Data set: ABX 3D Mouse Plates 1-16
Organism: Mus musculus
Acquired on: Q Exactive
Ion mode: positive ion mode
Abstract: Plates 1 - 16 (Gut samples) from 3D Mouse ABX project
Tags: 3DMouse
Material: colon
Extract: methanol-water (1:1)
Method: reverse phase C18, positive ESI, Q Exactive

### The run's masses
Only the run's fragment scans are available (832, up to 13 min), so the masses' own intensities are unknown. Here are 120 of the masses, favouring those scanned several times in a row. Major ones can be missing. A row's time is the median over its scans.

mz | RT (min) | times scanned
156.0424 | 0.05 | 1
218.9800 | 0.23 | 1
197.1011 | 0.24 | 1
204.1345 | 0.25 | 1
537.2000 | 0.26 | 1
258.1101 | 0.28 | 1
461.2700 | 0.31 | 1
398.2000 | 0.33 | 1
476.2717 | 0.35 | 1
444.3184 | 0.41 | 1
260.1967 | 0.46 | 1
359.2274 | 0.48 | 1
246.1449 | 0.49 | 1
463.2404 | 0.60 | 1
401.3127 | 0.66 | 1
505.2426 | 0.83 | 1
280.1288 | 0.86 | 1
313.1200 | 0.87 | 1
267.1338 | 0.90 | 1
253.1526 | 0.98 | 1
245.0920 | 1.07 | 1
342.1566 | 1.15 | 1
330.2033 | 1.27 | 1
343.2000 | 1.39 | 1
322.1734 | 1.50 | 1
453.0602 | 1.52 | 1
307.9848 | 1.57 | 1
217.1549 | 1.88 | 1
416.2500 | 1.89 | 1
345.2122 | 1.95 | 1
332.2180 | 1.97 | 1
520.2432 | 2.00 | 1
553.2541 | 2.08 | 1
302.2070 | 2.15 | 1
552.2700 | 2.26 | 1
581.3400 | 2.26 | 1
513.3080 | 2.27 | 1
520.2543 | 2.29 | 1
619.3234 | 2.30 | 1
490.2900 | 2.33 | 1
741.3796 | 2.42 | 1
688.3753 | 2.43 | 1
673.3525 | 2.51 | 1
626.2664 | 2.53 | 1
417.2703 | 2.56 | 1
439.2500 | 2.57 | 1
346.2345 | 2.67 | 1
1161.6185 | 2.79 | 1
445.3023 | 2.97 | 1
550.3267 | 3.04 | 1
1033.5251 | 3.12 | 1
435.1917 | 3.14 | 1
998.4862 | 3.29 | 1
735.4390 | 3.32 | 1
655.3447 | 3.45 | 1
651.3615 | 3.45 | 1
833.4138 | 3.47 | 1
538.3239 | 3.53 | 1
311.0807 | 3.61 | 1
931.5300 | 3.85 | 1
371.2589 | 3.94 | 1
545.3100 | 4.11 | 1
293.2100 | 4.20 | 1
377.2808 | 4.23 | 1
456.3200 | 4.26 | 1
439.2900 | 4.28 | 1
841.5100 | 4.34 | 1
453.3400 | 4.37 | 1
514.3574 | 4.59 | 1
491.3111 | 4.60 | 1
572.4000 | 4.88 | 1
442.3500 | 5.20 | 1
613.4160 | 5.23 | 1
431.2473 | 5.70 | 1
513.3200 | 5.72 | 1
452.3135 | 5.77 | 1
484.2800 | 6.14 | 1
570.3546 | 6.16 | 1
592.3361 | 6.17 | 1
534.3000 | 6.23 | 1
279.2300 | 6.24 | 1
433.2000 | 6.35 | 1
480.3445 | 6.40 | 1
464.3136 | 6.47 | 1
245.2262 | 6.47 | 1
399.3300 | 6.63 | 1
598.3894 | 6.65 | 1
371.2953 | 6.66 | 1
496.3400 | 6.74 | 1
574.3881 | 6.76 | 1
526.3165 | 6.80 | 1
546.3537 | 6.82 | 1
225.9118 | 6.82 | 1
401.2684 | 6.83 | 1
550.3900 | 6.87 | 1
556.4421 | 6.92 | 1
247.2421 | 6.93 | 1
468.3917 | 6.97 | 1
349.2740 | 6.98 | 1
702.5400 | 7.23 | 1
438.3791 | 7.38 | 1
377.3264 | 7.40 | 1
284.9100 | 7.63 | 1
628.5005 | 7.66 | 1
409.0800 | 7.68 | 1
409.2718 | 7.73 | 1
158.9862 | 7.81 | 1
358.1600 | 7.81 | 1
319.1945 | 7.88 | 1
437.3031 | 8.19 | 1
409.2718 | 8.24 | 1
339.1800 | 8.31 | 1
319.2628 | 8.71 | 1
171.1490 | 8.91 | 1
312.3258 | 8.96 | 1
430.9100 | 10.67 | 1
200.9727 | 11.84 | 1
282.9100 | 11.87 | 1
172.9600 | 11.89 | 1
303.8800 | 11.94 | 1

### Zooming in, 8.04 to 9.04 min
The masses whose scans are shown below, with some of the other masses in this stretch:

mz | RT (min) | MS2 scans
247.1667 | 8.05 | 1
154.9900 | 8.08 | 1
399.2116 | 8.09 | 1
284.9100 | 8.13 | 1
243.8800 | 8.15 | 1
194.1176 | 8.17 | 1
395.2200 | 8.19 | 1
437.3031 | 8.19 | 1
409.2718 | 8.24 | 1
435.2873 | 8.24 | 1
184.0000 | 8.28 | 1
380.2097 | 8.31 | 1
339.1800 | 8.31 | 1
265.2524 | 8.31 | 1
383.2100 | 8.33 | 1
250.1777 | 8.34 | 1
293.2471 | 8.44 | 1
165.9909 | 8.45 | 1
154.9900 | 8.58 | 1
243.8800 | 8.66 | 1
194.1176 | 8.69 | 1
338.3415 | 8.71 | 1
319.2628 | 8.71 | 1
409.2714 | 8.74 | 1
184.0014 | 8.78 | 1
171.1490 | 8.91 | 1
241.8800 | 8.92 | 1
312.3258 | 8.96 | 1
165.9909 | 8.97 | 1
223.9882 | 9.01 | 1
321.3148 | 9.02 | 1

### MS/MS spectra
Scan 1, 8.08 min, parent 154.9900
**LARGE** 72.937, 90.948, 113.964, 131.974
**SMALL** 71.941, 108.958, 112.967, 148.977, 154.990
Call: Likely inorganic or metal-containing ion. (p = 0.80)

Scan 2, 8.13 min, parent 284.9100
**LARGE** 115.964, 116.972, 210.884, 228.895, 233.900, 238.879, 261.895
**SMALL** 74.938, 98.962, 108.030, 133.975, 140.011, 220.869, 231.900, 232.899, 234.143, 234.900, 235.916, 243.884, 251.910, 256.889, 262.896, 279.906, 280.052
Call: Likely inorganic or metal-containing ion. (p = 0.80)

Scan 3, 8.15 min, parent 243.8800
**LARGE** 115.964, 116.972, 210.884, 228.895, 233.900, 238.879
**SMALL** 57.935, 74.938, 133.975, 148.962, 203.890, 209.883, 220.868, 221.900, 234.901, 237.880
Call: Likely inorganic or metal-containing ion. (p = 0.80)

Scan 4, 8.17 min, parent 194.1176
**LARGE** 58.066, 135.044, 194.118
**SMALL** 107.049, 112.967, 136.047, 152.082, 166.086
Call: [M]+ of C11H16NO2; best candidate, uncertain: (4-carboxyphenyl)methyl-trimethylazanium, C[N+](C)(C)Cc1ccc(C(=O)O)cc1. (p = 0.57).
Fragment ions:
- m/z 58.066 C3H8N+
- m/z 135.044 C8H7O2+ (C3H9N lost)
- m/z 194.118 C11H16NO2+ precursor
Candidates for C11H16NO2 [M]+, with the chance of each:
- (4-carboxyphenyl)methyl-trimethylazanium, C[N+](C)(C)Cc1ccc(C(=O)O)cc1 (0.57)
- (3-carboxyphenyl)methyl-trimethylazanium, C[N+](C)(C)Cc1cccc(C(=O)O)c1 (0.06)
- not listed (0.37)

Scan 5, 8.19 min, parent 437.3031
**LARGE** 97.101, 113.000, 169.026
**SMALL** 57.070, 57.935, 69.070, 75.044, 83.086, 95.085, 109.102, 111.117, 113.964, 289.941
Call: Likely formula C22H45O6P ([M+H]+, ion C22H46O6P+). (p = 0.80).
Fragment ions:
- m/z 57.070 C4H9+
- m/z 69.070 C5H9+
- m/z 75.044 C3H7O2+
- m/z 83.086 C6H11+
- m/z 95.085 C7H11+
- m/z 97.101 C7H13+
- m/z 109.102 C8H13+
- m/z 111.117 C8H15+
- m/z 113.000 CH6O4P+
- m/z 169.026 C4H10O5P+
Candidates for C22H45O6P [M+H]+, with the chance of each:
- CCCCCCCCC=CCCCCCCCCOCC(O)COP(=O)(O)OC (in silico) (0.18)
- not listed (0.82)

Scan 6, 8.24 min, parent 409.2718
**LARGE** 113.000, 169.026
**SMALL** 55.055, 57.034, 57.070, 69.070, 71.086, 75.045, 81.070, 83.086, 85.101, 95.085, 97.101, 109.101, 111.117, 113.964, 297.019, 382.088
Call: Likely formula C20H41O6P ([M+H]+, ion C20H42O6P+). (p = 0.90).
Fragment ions:
- m/z 57.034 C3H5O+
- m/z 57.070 C4H9+
- m/z 69.070 C5H9+
- m/z 71.086 C5H11+
- m/z 83.086 C6H11+
- m/z 97.101 C7H13+
- m/z 113.000 CH6O4P+
- m/z 169.026 C4H10O5P+
Candidates for C20H41O6P [M+H]+, with the chance of each:
- CCCCCCCCCCCCCCCC1OCC(COP(=O)(O)OC)O1 (in silico) (0.19)
- not listed (0.81)

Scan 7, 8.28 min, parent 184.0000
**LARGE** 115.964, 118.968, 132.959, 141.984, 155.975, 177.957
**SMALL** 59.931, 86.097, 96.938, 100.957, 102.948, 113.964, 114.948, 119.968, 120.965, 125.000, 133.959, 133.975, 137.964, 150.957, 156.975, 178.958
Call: Likely inorganic or metal-containing ion. (p = 0.80)

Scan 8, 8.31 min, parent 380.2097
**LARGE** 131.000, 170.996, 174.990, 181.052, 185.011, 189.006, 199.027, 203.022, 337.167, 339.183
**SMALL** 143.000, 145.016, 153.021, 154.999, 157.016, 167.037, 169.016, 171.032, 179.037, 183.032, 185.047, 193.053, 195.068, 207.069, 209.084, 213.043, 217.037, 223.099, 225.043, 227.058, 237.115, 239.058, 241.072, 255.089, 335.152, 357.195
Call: Likely metal adduct ion. (p = 0.87)

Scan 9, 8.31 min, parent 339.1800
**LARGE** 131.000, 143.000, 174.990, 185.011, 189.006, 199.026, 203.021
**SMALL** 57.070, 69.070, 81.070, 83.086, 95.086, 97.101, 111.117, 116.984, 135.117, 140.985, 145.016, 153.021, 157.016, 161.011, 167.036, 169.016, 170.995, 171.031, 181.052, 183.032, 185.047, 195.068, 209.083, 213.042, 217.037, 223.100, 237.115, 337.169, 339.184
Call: Likely metal adduct ion. (p = 0.66)

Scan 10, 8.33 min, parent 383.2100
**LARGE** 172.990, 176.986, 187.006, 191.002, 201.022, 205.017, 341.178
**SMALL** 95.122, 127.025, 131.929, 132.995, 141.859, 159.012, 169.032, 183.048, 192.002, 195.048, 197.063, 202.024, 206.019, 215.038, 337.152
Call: Candidate ion formulas, none certain: C17H35O7S+, score 0.77. Top candidate: [M+H]+ of C17H34O7S. If C17H35O7S+: peaks explained: 205.017 C7H9O5S+, 201.022 C8H9O4S+, 197.063 C10H13O2S+, 195.048 C10H11O2S+, 191.002 C6H7O5S+, 187.006 C7H7O4S+, 183.048 C9H11O2S+, 176.986 C5H5O5S+, 172.990 C6H5O4S+, 169.032 C8H9O2S+, 159.012 C6H7O3S+, 132.995 C4H5O3S+. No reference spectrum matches.

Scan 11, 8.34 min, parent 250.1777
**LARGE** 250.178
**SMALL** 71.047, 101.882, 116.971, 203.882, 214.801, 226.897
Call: The ion is C13H25NNaO2+. Another ion of the same compound would help confirm this.

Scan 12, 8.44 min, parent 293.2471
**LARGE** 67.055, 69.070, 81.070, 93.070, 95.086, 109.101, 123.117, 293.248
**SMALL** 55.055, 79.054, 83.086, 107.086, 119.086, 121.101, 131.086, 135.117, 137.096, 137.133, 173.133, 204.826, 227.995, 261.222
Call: A weak lead: FA 18:3 methyl ester, C19H32O2, [M+H]+. (p = 0.54).
Fragment ions:
- m/z 55.055 C4H7+
- m/z 67.055 C5H7+
- m/z 69.070 C5H9+
- m/z 79.054 C6H7+
- m/z 81.070 C6H9+
- m/z 83.086 C6H11+
- m/z 93.070 C7H9+
- m/z 95.086 C7H11+
- m/z 107.086 C8H11+
- m/z 109.101 C8H13+
- m/z 121.101 C9H13+
- m/z 123.117 C9H15+
- m/z 135.117 C10H15+
- m/z 137.096 C9H13O+
- m/z 137.133 C10H17+
- m/z 261.222 C18H29O+ (CH4O lost)
- m/z 293.248 C19H33O2+ precursor

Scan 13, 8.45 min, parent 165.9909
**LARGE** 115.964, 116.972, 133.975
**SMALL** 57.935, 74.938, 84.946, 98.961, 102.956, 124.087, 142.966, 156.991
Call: Likely inorganic or metal-containing ion. (p = 0.80)

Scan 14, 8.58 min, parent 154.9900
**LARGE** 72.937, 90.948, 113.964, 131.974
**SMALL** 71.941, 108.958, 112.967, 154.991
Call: Likely inorganic or metal-containing ion. (p = 0.80)

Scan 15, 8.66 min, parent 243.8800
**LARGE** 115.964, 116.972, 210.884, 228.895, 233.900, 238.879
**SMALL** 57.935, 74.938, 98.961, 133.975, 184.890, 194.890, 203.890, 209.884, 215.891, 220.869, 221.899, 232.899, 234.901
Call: Likely inorganic or metal-containing ion. (p = 0.80)

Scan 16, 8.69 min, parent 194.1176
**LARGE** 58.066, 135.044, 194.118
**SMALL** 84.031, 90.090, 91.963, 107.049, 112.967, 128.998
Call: [M]+ of C11H16NO2; best candidate, uncertain: (4-carboxyphenyl)methyl-trimethylazanium, C[N+](C)(C)Cc1ccc(C(=O)O)cc1. (p = 0.58).
Fragment ions:
- m/z 58.066 C3H8N+
- m/z 107.049 C7H7O+ (C4H9NO lost)
- m/z 135.044 C8H7O2+ (C3H9N lost)
- m/z 194.118 C11H16NO2+ precursor
Candidates for C11H16NO2 [M]+, with the chance of each:
- (4-carboxyphenyl)methyl-trimethylazanium, C[N+](C)(C)Cc1ccc(C(=O)O)cc1 (0.58)
- (3-carboxyphenyl)methyl-trimethylazanium, C[N+](C)(C)Cc1cccc(C(=O)O)c1 (0.06)
- not listed (0.36)

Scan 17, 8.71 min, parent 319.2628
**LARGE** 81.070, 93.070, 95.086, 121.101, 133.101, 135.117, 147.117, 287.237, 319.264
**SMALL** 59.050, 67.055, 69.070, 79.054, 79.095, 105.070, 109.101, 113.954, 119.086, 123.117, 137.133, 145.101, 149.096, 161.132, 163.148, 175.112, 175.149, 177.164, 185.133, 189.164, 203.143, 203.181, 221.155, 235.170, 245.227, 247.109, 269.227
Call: A weak lead: FA 20:4 methyl ester, C21H34O2, [M+H]+. (p = 0.53).
Fragment ions:
- m/z 59.050 C3H7O+
- m/z 67.055 C5H7+
- m/z 69.070 C5H9+
- m/z 79.054 C6H7+
- m/z 81.070 C6H9+
- m/z 93.070 C7H9+
- m/z 95.086 C7H11+
- m/z 105.070 C8H9+
- m/z 109.101 C8H13+
- m/z 119.086 C9H11+
- m/z 121.101 C9H13+
- m/z 123.117 C9H15+
- m/z 133.101 C10H13+
- m/z 135.117 C10H15+
- m/z 137.133 C10H17+
- m/z 145.101 C11H13+
- m/z 147.117 C11H15+
- m/z 149.096 C10H13O+
- m/z 161.132 C12H17+
- m/z 163.148 C12H19+
- m/z 175.112 C12H15O+
- m/z 175.149 C13H19+
- m/z 177.164 C13H21+
- m/z 189.164 C14H21+
- m/z 203.143 C14H19O+
- m/z 203.181 C15H23+
- m/z 235.170 C15H23O2+ (C6H12 lost)
- m/z 245.227 C18H29+ (C3H6O2 lost)
- m/z 269.227 C20H29+
- m/z 287.237 C20H31O+ (CH4O lost)
- m/z 319.264 C21H35O2+ precursor

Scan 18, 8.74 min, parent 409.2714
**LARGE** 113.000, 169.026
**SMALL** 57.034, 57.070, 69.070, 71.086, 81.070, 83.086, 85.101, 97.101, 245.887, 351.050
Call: Likely formula C20H41O6P ([M+H]+, ion C20H42O6P+). (p = 0.90).
Fragment ions:
- m/z 57.034 C3H5O+
- m/z 57.070 C4H9+
- m/z 69.070 C5H9+
- m/z 71.086 C5H11+
- m/z 81.070 C6H9+
- m/z 83.086 C6H11+
- m/z 97.101 C7H13+
- m/z 113.000 CH6O4P+
- m/z 169.026 C4H10O5P+
Candidates for C20H41O6P [M+H]+, with the chance of each:
- CCCCCCCCCCCCCCCC1OCC(COP(=O)(O)OC)O1 (in silico) (0.19)
- not listed (0.81)

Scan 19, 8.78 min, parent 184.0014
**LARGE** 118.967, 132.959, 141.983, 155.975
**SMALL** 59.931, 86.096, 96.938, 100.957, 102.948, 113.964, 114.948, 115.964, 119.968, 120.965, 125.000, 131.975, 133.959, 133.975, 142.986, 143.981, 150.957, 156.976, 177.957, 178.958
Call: Likely inorganic or metal-containing ion. (p = 0.80)

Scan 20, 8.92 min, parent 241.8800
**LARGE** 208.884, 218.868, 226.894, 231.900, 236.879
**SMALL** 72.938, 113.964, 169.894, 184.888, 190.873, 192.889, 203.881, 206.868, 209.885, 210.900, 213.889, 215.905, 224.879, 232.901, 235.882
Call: Likely inorganic or metal-containing ion. (p = 0.80)

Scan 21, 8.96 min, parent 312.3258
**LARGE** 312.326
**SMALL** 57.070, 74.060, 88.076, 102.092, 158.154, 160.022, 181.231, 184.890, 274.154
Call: Likely formula C20H41NO ([M+H]+, ion C20H42NO+). (p = 0.87).
Fragment ions:
- m/z 57.070 C4H9+
- m/z 74.060 C3H8NO+
- m/z 88.076 C4H10NO+
- m/z 102.092 C5H12NO+
- m/z 158.154 C9H20NO+
- m/z 312.326 C20H42NO+ precursor

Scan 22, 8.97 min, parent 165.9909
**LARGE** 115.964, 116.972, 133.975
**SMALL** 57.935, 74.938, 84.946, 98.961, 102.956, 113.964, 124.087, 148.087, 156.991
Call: Likely inorganic or metal-containing ion. (p = 0.80)

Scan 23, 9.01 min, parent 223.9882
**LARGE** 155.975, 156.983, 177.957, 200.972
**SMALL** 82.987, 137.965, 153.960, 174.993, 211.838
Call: Likely inorganic or metal-containing ion. (p = 0.80)

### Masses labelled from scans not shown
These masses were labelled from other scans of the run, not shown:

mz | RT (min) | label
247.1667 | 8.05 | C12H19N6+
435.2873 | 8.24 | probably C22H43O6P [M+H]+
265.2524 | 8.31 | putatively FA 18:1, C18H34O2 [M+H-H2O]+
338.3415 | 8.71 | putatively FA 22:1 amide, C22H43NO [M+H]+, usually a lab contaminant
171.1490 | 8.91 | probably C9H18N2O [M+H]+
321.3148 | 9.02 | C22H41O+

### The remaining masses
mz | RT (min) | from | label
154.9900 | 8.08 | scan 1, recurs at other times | probably an inorganic or metal-containing ion (perhaps background, or a peak's tail)
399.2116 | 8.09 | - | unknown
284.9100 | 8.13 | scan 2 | probably an inorganic or metal-containing ion
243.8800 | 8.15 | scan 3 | probably an inorganic or metal-containing ion
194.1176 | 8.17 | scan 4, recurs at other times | tentatively (4-carboxyphenyl)methyl-trimethylazanium, C11H16NO2 [M]+, usually a lab contaminant (perhaps background, or a peak's tail)
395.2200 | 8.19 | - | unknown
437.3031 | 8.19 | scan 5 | probably C22H45O6P [M+H]+
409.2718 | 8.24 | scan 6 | probably C20H41O6P [M+H]+
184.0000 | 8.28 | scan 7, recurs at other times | probably an inorganic or metal-containing ion (perhaps background, or a peak's tail)
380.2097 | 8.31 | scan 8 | probably a metal adduct ion
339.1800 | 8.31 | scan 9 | probably a metal adduct ion
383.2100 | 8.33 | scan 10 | unknown
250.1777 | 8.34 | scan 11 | probably C13H25NNaO2+
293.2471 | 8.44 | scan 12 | tentatively FA 18:3 methyl ester, C19H32O2 [M+H]+
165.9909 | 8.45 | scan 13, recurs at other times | probably an inorganic or metal-containing ion (perhaps background, or a peak's tail)
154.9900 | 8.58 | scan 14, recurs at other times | probably an inorganic or metal-containing ion (perhaps background, or a peak's tail)
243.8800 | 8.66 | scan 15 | probably an inorganic or metal-containing ion
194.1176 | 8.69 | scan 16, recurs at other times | tentatively (4-carboxyphenyl)methyl-trimethylazanium, C11H16NO2 [M]+, usually a lab contaminant (perhaps background, or a peak's tail)
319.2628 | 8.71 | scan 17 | tentatively FA 20:4 methyl ester, C21H34O2 [M+H]+
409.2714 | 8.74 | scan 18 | probably C20H41O6P [M+H]+
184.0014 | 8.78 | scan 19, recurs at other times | probably an inorganic or metal-containing ion (perhaps background, or a peak's tail)
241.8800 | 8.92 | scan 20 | probably an inorganic or metal-containing ion
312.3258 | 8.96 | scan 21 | probably C20H41NO [M+H]+
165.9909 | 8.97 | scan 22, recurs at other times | probably an inorganic or metal-containing ion (perhaps background, or a peak's tail)
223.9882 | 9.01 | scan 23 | probably an inorganic or metal-containing ion